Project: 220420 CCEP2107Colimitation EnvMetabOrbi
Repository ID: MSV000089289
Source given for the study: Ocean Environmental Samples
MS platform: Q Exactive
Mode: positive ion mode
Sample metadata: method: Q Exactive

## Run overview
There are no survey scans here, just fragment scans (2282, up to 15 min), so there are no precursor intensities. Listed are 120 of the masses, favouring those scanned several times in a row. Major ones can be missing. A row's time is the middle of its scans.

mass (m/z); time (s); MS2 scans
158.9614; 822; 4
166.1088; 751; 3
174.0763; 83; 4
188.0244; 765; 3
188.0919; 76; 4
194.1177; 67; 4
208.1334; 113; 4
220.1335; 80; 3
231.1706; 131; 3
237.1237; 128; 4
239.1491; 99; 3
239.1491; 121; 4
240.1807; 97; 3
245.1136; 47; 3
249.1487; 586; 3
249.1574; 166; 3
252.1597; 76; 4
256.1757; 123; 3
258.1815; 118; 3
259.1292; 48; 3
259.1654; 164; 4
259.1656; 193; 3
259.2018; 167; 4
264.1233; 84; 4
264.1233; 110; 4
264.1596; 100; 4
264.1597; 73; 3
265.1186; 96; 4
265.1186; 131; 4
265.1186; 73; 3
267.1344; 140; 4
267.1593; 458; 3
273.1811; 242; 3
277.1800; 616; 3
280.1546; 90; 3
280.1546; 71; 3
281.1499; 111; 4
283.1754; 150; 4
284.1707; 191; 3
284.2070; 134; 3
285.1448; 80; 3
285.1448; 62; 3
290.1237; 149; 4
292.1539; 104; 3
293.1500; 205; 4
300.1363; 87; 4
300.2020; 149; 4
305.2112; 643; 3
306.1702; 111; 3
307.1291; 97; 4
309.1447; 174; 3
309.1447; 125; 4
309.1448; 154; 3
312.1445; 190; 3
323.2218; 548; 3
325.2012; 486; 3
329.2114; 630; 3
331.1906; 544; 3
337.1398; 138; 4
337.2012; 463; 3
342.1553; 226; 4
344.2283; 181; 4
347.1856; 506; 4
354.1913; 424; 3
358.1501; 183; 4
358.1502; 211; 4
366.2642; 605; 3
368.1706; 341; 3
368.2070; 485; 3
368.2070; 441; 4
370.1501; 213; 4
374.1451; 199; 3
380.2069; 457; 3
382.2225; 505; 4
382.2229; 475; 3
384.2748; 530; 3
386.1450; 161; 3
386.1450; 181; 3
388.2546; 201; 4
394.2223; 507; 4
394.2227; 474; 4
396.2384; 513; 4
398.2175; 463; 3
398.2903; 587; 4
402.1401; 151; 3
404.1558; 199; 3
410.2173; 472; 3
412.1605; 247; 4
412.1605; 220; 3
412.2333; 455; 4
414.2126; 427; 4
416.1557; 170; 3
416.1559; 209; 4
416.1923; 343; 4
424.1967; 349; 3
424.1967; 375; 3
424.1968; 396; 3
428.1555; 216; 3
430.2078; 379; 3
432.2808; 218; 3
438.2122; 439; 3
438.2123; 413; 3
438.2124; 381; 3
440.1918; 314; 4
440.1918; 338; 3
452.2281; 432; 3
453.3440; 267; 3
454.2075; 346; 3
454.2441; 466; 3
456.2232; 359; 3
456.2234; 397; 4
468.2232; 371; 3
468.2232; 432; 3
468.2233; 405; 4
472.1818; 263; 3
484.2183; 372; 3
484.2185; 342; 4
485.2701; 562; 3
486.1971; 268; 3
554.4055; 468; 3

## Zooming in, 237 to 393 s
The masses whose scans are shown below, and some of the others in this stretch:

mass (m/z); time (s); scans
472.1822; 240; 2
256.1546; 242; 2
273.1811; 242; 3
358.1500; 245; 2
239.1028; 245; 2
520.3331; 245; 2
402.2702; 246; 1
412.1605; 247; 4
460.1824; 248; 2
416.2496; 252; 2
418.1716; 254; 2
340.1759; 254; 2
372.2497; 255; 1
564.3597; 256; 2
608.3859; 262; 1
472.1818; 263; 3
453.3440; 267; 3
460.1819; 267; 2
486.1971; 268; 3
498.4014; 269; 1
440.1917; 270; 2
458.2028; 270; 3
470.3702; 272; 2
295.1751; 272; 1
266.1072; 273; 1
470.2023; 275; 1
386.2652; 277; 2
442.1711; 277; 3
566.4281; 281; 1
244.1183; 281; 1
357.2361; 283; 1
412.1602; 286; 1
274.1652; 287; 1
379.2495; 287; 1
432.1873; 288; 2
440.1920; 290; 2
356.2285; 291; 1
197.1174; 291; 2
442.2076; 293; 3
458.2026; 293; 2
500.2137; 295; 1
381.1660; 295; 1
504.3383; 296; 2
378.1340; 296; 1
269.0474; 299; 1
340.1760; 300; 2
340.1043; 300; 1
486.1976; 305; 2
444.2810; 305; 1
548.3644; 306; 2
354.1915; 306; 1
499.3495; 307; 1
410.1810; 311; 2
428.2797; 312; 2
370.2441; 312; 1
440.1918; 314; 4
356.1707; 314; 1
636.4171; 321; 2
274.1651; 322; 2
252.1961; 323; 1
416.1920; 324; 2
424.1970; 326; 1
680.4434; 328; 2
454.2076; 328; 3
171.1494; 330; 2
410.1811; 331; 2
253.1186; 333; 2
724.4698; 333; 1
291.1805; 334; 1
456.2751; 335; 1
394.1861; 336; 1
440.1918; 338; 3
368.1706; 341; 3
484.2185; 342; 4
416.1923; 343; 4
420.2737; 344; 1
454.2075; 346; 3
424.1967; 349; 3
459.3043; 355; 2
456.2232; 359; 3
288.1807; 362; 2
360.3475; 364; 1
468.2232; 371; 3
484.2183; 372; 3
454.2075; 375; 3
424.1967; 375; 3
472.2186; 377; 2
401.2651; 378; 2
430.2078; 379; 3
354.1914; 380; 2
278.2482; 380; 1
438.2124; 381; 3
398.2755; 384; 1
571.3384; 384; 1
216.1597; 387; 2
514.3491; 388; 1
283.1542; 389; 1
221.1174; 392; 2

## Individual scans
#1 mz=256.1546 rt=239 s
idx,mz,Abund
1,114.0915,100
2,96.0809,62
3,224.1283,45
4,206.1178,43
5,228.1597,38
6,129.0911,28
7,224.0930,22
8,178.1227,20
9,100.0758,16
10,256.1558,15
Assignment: Composition C13H22NO4+; not identified further. (p = 0.99).
Peaks: 96.0809 = C6H10N+; 100.0758 = C5H10NO+; 114.0915 = C6H12NO+; 129.0911 = C7H13O2+; 178.1227 = C11H16NO+ (loss of C2H6O3); 206.1178 = C12H16NO2+; 224.1283 = C12H18NO3+ (loss of CH4O); 228.1597 = C12H22NO3+ (loss of CO); 256.1558 = C13H22NO4+ precursor

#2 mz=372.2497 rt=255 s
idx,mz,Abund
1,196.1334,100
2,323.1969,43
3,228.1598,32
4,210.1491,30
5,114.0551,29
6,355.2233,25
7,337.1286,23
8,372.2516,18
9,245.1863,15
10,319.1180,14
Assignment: Likely formula C18H33N3O5 ([M+H]+, ion C18H34N3O5+). (p = 0.92).
Peaks: 114.0551 = C5H8NO2+; 196.1334 = C11H18NO2+; 210.1491 = C12H20NO2+; 228.1598 = C12H22NO3+; 245.1863 = C12H25N2O3+; 323.1969 = C17H27N2O4+; 355.2233 = C18H31N2O5+ (loss of NH3); 372.2516 = C18H34N3O5+ precursor

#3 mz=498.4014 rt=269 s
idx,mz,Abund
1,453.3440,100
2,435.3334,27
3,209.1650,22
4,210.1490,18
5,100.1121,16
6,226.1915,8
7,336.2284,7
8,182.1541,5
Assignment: Best ion formula, uncertain: C25H56NO8+. This spectrum alone may not be enough to confirm it. (p = 0.55).
Candidates for C25H52O8 [M+NH4]+, with the chance of each: CCCCCCCCCCCOCCOCCOCCOCCOCCOCCOCCO 29%; not listed 71%
Peaks: 182.1541 = C11H20NO+; 210.1490 = C12H20NO2+; 435.3334 = C23H47O7+; 453.3440 = C23H49O8+ (loss of C2H7N)

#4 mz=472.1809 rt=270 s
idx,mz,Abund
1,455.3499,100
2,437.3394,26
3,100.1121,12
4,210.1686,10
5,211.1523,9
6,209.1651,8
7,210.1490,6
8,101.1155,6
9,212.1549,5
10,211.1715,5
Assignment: Likely formula C21H26O11 ([M+NH4]+, ion C21H30NO11+). Some main peaks are unassigned, so the spectrum may be mixed.

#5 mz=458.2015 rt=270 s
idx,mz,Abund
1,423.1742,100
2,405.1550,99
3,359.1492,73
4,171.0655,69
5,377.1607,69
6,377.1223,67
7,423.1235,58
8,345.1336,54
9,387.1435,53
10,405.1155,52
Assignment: Likely formula C21H28O10 ([M+NH4]+, ion C21H32NO10+). (p = 0.97).
Peaks: 171.0655 = C8H11O4+; 345.1336 = C19H21O6+; 359.1492 = C20H23O6+; 377.1607 = C20H25O7+; 387.1435 = C21H23O7+; 405.1550 = C21H25O8+ (loss of 2 H2O + NH3)

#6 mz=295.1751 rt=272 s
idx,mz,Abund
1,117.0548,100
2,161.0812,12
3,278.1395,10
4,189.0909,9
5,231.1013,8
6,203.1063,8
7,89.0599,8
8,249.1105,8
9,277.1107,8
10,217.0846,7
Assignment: Likely formula C13H26O7 ([M+H]+, ion C13H27O7+). (p = 0.75).
Candidates for C13H26O7 [M+H]+, with the chance of each: CCOCCOCCOCCOCCOCC(=O)OC 14%; not listed 86%
Peaks: 89.0599 = C4H9O2+; 117.0548 = C5H9O3+; 161.0812 = C7H13O4+

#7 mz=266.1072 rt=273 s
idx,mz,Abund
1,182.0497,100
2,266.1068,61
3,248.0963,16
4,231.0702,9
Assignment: [M+H]+ of C11H15N5OS, probably CSc1nc(NCC=C(C)CO)c2[nH]cnc2n1. (p = 0.80). Likely class: Imidazopyrimidines.
Candidates for C11H15N5OS [M+H]+, with the chance of each: CSc1nc(NCC=C(C)CO)c2[nH]cnc2n1 80%; not listed 20%
Peaks: 182.0497 = C6H8N5S+ (piece *Nc1nc(SC)nc2nc[nH]c12); 231.0702 = C11H11N4S+ (loss of H2O + NH3); 248.0963 = C11H14N5S+ (loss of H2O); 266.1068 = C11H16N5OS+ precursor

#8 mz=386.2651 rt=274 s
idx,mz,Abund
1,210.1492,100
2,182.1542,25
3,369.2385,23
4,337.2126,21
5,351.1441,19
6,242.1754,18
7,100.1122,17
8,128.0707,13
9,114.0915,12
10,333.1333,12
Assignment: Likely formula C19H35N3O5 ([M+H]+, ion C19H36N3O5+). (p = 0.76).
Peaks: 100.1122 = C6H14N+; 114.0915 = C6H12NO+; 128.0707 = C6H10NO2+; 182.1542 = C11H20NO+; 210.1492 = C12H20NO2+; 242.1754 = C13H24NO3+; 337.2126 = C18H29N2O4+; 369.2385 = C19H33N2O5+ (loss of NH3)

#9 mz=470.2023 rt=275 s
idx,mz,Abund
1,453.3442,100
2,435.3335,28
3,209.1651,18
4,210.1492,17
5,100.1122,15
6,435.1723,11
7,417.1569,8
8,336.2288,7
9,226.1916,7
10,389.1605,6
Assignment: Likely formula C22H28O10 ([M+NH4]+, ion C22H32NO10+). Some main peaks are unassigned, so the spectrum may be mixed.

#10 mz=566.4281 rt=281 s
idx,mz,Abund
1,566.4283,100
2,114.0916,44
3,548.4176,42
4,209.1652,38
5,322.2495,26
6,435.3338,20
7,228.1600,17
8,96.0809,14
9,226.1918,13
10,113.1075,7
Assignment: Tentatively O=C1CCCCCNC(=O)CCCCCNC(=O)CCCCCNC(=O)CCCCCNC(=O)CCCCCN1 (C30H55N5O5, [M+H]+). (p = 0.58).
Candidates for C30H55N5O5 [M+H]+, with the chance of each: O=C1CCCCCNC(=O)CCCCCNC(=O)CCCCCNC(=O)CCCCCNC(=O)CCCCCN1 58%; not listed 42%
Peaks: 96.0809 = C6H10N+; 113.1075 = C6H13N2+; 114.0916 = C6H12NO+; 209.1652 = C12H21N2O+; 226.1918 = C12H24N3O+; 228.1600 = C12H22NO3+; 322.2495 = C18H32N3O2+; 435.3338 = C24H43N4O3+; 548.4176 = C30H54N5O4+ (loss of H2O); 566.4283 = C30H56N5O5+ precursor

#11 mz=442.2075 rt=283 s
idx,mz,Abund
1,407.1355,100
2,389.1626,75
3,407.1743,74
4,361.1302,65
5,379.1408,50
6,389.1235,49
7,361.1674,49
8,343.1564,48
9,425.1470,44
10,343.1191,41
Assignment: Composition C21H32NO9+; not identified further. This scan alone may not settle the call.

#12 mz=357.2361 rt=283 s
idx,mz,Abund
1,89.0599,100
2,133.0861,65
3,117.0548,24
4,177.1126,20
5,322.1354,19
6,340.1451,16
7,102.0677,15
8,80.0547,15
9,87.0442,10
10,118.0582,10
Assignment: Fragments with one fitting formula: 117.0548 C5H9O3+, 89.0599 C4H9O2+, 87.0442 C4H7O2+. No confident formula. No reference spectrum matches.

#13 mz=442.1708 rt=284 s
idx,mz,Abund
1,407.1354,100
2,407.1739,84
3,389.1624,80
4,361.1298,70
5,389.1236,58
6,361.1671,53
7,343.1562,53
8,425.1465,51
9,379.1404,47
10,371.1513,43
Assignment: Likely formula C20H24O10 ([M+NH4]+, ion C20H28NO10+).

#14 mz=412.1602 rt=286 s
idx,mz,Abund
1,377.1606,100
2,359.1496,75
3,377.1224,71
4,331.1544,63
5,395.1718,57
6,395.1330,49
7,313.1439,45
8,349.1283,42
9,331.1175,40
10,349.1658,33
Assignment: Likely formula C19H22O9 ([M+NH4]+, ion C19H26NO9+). (p = 0.89).
Peaks: 331.1175 = C18H19O6+; 349.1283 = C18H21O7+ (loss of CH5NO2); 377.1224 = C19H21O8+ (loss of H2O + NH3); 395.1330 = C19H23O9+ (loss of NH3)

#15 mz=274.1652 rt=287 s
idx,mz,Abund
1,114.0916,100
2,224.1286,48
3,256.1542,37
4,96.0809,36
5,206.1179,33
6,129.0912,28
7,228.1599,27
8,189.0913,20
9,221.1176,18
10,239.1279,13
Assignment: Tentatively 6-[(6-methoxy-6-oxohexyl)amino]-6-oxohexanoic acid, COC(=O)CCCCCNC(=O)CCCCC(=O)O (C13H23NO5, [M+H]+). (p = 0.64). Likely class: Fatty Acyls.
Candidates for C13H23NO5 [M+H]+, with the chance of each: 6-[(6-methoxy-6-oxohexyl)amino]-6-oxohexanoic acid, COC(=O)CCCCCNC(=O)CCCCC(=O)O 64%; not listed 36%
Peaks: 96.0809 = C6H10N+; 114.0916 = C6H12NO+; 129.0912 = C7H13O2+; 189.0913 = C12H13O2+; 206.1179 = C12H16NO2+; 221.1176 = C13H17O3+ (loss of 2 H2O + NH3); 224.1286 = C12H18NO3+; 228.1599 = C12H22NO3+ (loss of CH2O2); 239.1279 = C13H19O4+ (loss of H2O + NH3); 256.1542 = C13H22NO4+ (loss of H2O)

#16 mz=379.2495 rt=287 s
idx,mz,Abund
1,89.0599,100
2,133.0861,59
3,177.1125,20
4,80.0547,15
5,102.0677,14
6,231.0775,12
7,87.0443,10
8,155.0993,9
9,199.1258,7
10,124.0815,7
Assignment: Best ion formula, uncertain: C22H35O5+. (p = 0.74).
Peaks: 87.0443 = C4H7O2+

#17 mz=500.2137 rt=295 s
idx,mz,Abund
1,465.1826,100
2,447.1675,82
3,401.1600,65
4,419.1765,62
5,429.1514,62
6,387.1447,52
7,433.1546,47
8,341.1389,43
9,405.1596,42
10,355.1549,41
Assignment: Composition C23H34NO11+; not identified further.

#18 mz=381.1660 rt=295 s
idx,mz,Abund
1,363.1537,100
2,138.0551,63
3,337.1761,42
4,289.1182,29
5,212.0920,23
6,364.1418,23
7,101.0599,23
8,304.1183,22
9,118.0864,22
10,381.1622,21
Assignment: Likely formula C18H24N2O7 ([M+H]+, ion C18H25N2O7+). This scan alone may not settle the call. (p = 0.84).
Peaks: 101.0599 = C5H9O2+; 118.0864 = C5H12NO2+; 138.0551 = C7H8NO2+; 212.0920 = C10H14NO4+; 289.1182 = C15H17N2O4+ (loss of C3H8O3); 304.1183 = C16H18NO5+ (loss of C2H7NO2); 337.1761 = C17H25N2O5+ (loss of CO2); 381.1622 = C18H25N2O7+ precursor

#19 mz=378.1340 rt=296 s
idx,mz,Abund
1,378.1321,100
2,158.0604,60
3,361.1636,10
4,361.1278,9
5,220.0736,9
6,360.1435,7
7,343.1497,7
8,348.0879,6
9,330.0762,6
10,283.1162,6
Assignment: Likely formula C22H19NO5 ([M+H]+, ion C22H20NO5+). This scan alone may not settle the call. (p = 0.75).
Peaks: 158.0604 = C10H8NO+; 220.0736 = C12H12O4+•; 330.0762 = C20H12NO4+; 348.0879 = C20H14NO5+ (loss of C2H6); 378.1321 = C22H20NO5+ precursor

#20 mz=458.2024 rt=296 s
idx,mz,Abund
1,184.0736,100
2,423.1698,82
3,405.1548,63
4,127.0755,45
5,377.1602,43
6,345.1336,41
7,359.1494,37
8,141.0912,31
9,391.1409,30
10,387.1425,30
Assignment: Fragments with one fitting formula: 141.0912 C8H13O2+, 127.0755 C7H11O2+. No confident formula. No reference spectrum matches.

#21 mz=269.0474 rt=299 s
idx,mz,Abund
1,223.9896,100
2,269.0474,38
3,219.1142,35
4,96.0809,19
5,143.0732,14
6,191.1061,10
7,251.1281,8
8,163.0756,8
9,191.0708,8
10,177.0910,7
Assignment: Best ion formula, uncertain: C12H16BrN2+. What was isolated is the M+2 isotope of that ion.

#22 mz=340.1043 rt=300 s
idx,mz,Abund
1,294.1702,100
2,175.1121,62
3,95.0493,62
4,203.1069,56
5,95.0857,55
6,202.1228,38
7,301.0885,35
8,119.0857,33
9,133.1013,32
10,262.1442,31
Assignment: Fragments with one fitting formula: 119.0857 C9H11+, 95.0857 C7H11+, 95.0493 C6H7O+. No confident formula. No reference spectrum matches.

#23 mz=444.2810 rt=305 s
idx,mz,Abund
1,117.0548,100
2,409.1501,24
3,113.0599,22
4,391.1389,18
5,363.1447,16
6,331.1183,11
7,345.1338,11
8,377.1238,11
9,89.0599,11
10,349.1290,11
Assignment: Likely formula C19H38O10 ([M+NH4]+, ion C19H42NO10+). (p = 0.98).
Peaks: 89.0599 = C4H9O2+; 113.0599 = C6H9O2+; 117.0548 = C5H9O3+

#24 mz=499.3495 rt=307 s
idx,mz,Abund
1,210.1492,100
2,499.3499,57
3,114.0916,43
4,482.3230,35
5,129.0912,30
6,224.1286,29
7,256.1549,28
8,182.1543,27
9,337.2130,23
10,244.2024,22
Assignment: Likely formula C25H46N4O6 ([M+H]+, ion C25H47N4O6+). (p = 1.00). Likely class: Fatty Acyls.
Peaks: 114.0916 = C6H12NO+; 129.0912 = C7H13O2+; 182.1543 = C11H20NO+; 210.1492 = C12H20NO2+; 224.1286 = C12H18NO3+; 244.2024 = C12H26N3O2+; 256.1549 = C13H22NO4+; 337.2130 = C18H29N2O4+; 482.3230 = C25H44N3O6+ (loss of NH3); 499.3499 = C25H47N4O6+ precursor

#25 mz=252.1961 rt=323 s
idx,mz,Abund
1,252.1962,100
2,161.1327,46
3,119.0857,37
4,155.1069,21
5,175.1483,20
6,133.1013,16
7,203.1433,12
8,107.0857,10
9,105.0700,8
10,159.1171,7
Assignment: Composition C15H26NO2+; not identified further. (p = 1.00).
Peaks: 105.0700 = C8H9+; 107.0857 = C8H11+; 119.0857 = C9H11+; 155.1069 = C9H15O2+ (loss of C6H11N); 159.1171 = C12H15+; 161.1327 = C12H17+ (loss of C3H9NO2); 175.1483 = C13H19+ (loss of C2H7NO2); 203.1433 = C14H19O+; 252.1962 = C15H26NO2+ precursor

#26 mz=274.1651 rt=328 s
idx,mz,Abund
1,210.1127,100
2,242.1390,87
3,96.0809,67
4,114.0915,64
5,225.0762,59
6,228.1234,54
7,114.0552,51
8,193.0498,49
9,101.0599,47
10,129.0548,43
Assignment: [M+H]+ of C13H23NO5; a weak lead is 6-[(6-methoxy-6-oxohexyl)amino]-6-oxohexanoic acid, COC(=O)CCCCCNC(=O)CCCCC(=O)O or something close to it. (p = 0.50).
Peaks: 96.0809 = C6H10N+; 101.0599 = C5H9O2+; 114.0552 = C5H8NO2+; 114.0915 = C6H12NO+; 129.0548 = C6H9O3+; 210.1127 = C11H16NO3+; 228.1234 = C11H18NO4+ (loss of C2H6O); 242.1390 = C12H20NO4+ (loss of CH4O)

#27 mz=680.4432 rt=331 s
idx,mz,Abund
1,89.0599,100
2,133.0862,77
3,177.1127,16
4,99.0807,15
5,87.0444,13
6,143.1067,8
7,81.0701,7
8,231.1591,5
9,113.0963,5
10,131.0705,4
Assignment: Likely formula C30H62O15 ([M+NH4]+, ion C30H66NO15+). (p = 0.96).
Candidates for C30H62O15 [M+NH4]+, with the chance of each: CCC(COCCOCCOCCOCCO)(COCCOCCOCCOCCO)COCCOCCOCCOCCO (in silico) 10%; OCCOCCOCCOCCOCCOCCOCCCCOCCOCCOCCOCCOCCOCCOCCO 4%; not listed 86%
Peaks: 81.0701 = C6H9+; 87.0444 = C4H7O2+; 89.0599 = C4H9O2+; 99.0807 = C6H11O+; 113.0963 = C7H13O+; 131.0705 = C6H11O3+; 143.1067 = C8H15O2+; 177.1127 = C8H17O4+; 231.1591 = C12H23O4+

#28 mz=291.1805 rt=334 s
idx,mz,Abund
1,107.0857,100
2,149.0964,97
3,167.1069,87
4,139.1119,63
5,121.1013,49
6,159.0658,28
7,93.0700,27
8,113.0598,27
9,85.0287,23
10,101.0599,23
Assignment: Likely formula C14H26O6 ([M+H]+, ion C14H27O6+). (p = 0.86).
Peaks: 85.0287 = C4H5O2+; 93.0700 = C7H9+; 101.0599 = C5H9O2+; 107.0857 = C8H11+; 113.0598 = C6H9O2+; 121.1013 = C9H13+; 139.1119 = C9H15O+; 149.0964 = C10H13O+; 159.0658 = C7H11O4+

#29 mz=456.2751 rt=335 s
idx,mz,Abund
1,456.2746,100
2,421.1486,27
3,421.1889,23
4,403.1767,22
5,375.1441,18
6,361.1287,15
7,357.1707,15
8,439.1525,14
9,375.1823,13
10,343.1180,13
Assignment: Best ion formula, uncertain: C27H38NO5+.

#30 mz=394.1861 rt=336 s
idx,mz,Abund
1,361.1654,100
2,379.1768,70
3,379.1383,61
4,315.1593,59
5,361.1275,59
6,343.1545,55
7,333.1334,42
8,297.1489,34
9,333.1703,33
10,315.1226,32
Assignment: Best ion formula, uncertain: C20H28NO7+. (p = 0.80).
Peaks: 297.1489 = C19H21O3+; 315.1226 = C18H19O5+; 315.1593 = C19H23O4+ (loss of CH5NO3); 333.1334 = C18H21O6+ (loss of C2H7NO); 333.1703 = C19H25O5+ (loss of CH3NO2)

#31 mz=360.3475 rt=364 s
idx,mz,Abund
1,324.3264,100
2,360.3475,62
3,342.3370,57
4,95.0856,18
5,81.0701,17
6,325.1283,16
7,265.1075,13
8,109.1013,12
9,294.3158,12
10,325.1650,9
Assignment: Likely formula C21H45NO3 ([M+H]+, ion C21H46NO3+). (p = 0.97).
Peaks: 81.0701 = C6H9+; 95.0856 = C7H11+; 109.1013 = C8H13+; 294.3158 = C20H40N+; 324.3264 = C21H42NO+ (loss of 2 H2O); 342.3370 = C21H44NO2+ (loss of H2O); 360.3475 = C21H46NO3+ precursor

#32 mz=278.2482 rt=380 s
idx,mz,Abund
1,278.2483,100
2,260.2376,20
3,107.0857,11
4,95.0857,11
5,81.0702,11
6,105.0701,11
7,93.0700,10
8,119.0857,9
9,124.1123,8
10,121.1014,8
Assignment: Composition C18H32NO+; not identified further. (p = 1.00).
Peaks: 81.0702 = C6H9+; 93.0700 = C7H9+; 95.0857 = C7H11+; 105.0701 = C8H9+; 107.0857 = C8H11+; 119.0857 = C9H11+; 121.1014 = C9H13+; 124.1123 = C8H14N+; 260.2376 = C18H30N+ (loss of H2O); 278.2483 = C18H32NO+ precursor

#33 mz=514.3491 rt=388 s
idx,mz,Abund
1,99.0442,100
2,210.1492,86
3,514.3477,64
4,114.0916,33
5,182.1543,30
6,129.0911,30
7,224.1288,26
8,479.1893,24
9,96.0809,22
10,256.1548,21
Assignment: [M+H]+ of C26H47N3O7; a weak lead is COC(=O)CCCCCNC(=O)CCCCCNC(=O)CCCCCNC(=O)CCCCC(=O)OC or something close to it. (p = 0.51). Likely class: Fatty Acyls.
Candidates for C26H47N3O7 [M+H]+, with the chance of each: COC(=O)CCCCCNC(=O)CCCCCNC(=O)CCCCCNC(=O)CCCCC(=O)OC 26%; not listed 74%
Peaks: 96.0809 = C6H10N+; 99.0442 = C5H7O2+; 114.0916 = C6H12NO+; 129.0911 = C7H13O2+; 182.1543 = C11H20NO+; 210.1492 = C12H20NO2+; 224.1288 = C12H18NO3+; 256.1548 = C13H22NO4+; 514.3477 = C26H48N3O7+ precursor

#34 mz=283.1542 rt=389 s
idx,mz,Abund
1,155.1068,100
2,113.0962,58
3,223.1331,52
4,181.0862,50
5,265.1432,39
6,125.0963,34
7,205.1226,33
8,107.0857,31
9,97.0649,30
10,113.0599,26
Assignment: Composition C15H23O5+; not identified further. (p = 1.00).
Peaks: 97.0649 = C6H9O+; 107.0857 = C8H11+; 113.0599 = C6H9O2+; 113.0962 = C7H13O+; 125.0963 = C8H13O+; 155.1068 = C9H15O2+; 181.0862 = C10H13O3+; 205.1226 = C13H17O2+ (loss of C2H6O3); 223.1331 = C13H19O3+ (loss of C2H4O2); 265.1432 = C15H21O4+ (loss of H2O)

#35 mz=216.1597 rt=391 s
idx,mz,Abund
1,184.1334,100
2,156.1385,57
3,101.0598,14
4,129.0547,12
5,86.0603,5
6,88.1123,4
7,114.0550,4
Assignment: Likely formula C11H21NO3 ([M+H]+, ion C11H22NO3+). (p = 1.00). Likely class: Fatty Acyls.
Peaks: 86.0603 = C4H8NO+; 88.1123 = C5H14N+; 101.0598 = C5H9O2+; 114.0550 = C5H8NO2+; 129.0547 = C6H9O3+ (loss of C5H13N); 156.1385 = C9H18NO+ (loss of C2H4O2); 184.1334 = C10H18NO2+ (loss of CH4O)

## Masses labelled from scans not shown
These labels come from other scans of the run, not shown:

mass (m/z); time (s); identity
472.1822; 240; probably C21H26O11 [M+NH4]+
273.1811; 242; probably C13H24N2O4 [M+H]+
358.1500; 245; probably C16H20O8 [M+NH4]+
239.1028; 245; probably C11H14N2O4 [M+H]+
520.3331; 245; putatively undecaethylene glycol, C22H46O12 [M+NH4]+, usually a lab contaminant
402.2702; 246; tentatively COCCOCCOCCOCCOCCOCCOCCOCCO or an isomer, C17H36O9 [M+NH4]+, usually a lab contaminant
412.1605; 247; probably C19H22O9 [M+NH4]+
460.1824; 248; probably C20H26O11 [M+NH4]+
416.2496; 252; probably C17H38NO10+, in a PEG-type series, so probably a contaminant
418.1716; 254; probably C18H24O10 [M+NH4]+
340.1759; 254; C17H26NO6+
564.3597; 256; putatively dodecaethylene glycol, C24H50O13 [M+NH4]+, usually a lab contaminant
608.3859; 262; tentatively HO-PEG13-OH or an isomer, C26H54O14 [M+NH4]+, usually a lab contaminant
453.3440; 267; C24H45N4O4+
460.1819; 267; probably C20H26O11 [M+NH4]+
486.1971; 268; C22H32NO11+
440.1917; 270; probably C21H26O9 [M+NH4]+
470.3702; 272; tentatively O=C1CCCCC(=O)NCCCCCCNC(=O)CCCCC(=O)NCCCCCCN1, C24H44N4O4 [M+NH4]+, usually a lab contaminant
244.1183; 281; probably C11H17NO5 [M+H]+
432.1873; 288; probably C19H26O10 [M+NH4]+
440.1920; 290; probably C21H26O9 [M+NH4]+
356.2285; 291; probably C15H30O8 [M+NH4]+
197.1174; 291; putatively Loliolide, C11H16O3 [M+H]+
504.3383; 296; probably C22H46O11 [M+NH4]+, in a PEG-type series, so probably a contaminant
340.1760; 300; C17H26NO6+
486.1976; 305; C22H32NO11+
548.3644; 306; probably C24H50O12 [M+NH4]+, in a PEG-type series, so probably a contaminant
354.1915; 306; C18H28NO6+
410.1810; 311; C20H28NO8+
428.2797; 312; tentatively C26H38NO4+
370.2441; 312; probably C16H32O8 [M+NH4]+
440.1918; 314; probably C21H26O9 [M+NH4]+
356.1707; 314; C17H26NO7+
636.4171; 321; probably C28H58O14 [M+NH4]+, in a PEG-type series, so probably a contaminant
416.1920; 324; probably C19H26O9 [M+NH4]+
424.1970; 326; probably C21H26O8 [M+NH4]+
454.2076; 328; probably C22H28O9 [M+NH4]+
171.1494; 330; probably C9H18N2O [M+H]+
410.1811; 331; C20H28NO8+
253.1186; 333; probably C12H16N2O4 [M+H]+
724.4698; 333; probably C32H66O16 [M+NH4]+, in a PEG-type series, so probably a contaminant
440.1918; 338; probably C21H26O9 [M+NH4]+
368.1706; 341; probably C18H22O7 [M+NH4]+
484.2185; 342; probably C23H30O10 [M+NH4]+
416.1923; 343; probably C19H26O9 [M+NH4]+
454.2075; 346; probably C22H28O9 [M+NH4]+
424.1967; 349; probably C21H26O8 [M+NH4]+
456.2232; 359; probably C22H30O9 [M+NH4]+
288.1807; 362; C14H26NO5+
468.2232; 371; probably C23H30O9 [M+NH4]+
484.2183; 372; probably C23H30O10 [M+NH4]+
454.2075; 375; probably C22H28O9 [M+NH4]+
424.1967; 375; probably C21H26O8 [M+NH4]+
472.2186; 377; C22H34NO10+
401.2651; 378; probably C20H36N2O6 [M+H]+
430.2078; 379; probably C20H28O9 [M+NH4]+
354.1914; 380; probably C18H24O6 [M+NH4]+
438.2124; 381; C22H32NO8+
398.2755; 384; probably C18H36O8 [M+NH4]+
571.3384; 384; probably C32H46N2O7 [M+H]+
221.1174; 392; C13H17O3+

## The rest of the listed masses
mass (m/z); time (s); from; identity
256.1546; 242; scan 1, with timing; probably [M+H-NH3]+ of the molecule that gives 273.1811 (C13H24N2O4)
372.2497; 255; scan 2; probably C18H33N3O5 [M+H]+
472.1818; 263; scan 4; probably C21H26O11 [M+NH4]+ (the spectrum may be mixed)
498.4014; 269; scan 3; tentatively C25H56NO8+
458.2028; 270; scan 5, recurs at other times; probably C21H28O10 [M+NH4]+ (perhaps background, or a peak's tail)
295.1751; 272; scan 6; probably C13H26O7 [M+H]+
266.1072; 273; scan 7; likely CSc1nc(NCC=C(C)CO)c2[nH]cnc2n1, C11H15N5OS [M+H]+
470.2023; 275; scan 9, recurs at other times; probably C22H28O10 [M+NH4]+ (the spectrum may be mixed) (perhaps background, or a peak's tail)
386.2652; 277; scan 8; probably C19H35N3O5 [M+H]+
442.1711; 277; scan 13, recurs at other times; probably C20H24O10 [M+NH4]+ (perhaps background, or a peak's tail)
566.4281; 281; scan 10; tentatively O=C1CCCCCNC(=O)CCCCCNC(=O)CCCCCNC(=O)CCCCCNC(=O)CCCCCN1, C30H55N5O5 [M+H]+, usually a lab contaminant
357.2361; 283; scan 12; not assigned
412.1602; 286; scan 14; probably C19H22O9 [M+NH4]+
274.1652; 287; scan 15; tentatively 6-[(6-methoxy-6-oxohexyl)amino]-6-oxohexanoic acid, C13H23NO5 [M+H]+, usually a lab contaminant
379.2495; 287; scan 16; tentatively C22H35O5+
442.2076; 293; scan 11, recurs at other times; probably C21H32NO9+ (perhaps background, or a peak's tail)
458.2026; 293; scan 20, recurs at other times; not assigned (perhaps background, or a peak's tail)
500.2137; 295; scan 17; probably C23H34NO11+
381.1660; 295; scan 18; probably C18H24N2O7 [M+H]+
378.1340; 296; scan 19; probably C22H19NO5 [M+H]+
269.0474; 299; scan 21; perhaps an isotope peak of C12H16BrN2+
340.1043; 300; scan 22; not assigned
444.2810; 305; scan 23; probably C19H38O10 [M+NH4]+
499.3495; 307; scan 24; probably C25H46N4O6 [M+H]+
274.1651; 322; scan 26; tentatively 6-[(6-methoxy-6-oxohexyl)amino]-6-oxohexanoic acid or an isomer, C13H23NO5 [M+H]+, usually a lab contaminant
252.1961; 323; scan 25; C15H26NO2+
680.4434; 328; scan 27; probably C30H62O15 [M+NH4]+, in a PEG-type series, so probably a contaminant
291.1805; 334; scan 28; probably C14H26O6 [M+H]+
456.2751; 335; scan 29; tentatively C27H38NO5+
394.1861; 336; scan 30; tentatively C20H28NO7+
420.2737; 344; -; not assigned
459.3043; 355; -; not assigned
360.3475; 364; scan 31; probably C21H45NO3 [M+H]+
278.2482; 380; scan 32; C18H32NO+
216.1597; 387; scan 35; probably C11H21NO3 [M+H]+
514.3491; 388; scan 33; tentatively COC(=O)CCCCCNC(=O)CCCCCNC(=O)CCCCCNC(=O)CCCCC(=O)OC or an isomer, C26H47N3O7 [M+H]+, usually a lab contaminant
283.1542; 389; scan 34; C15H23O5+

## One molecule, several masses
- At 242 s, 2 masses probably come from one molecule, C13H24N2O4: 273.1811 [M+H]+ and 256.1546 [M+H-NH3]+.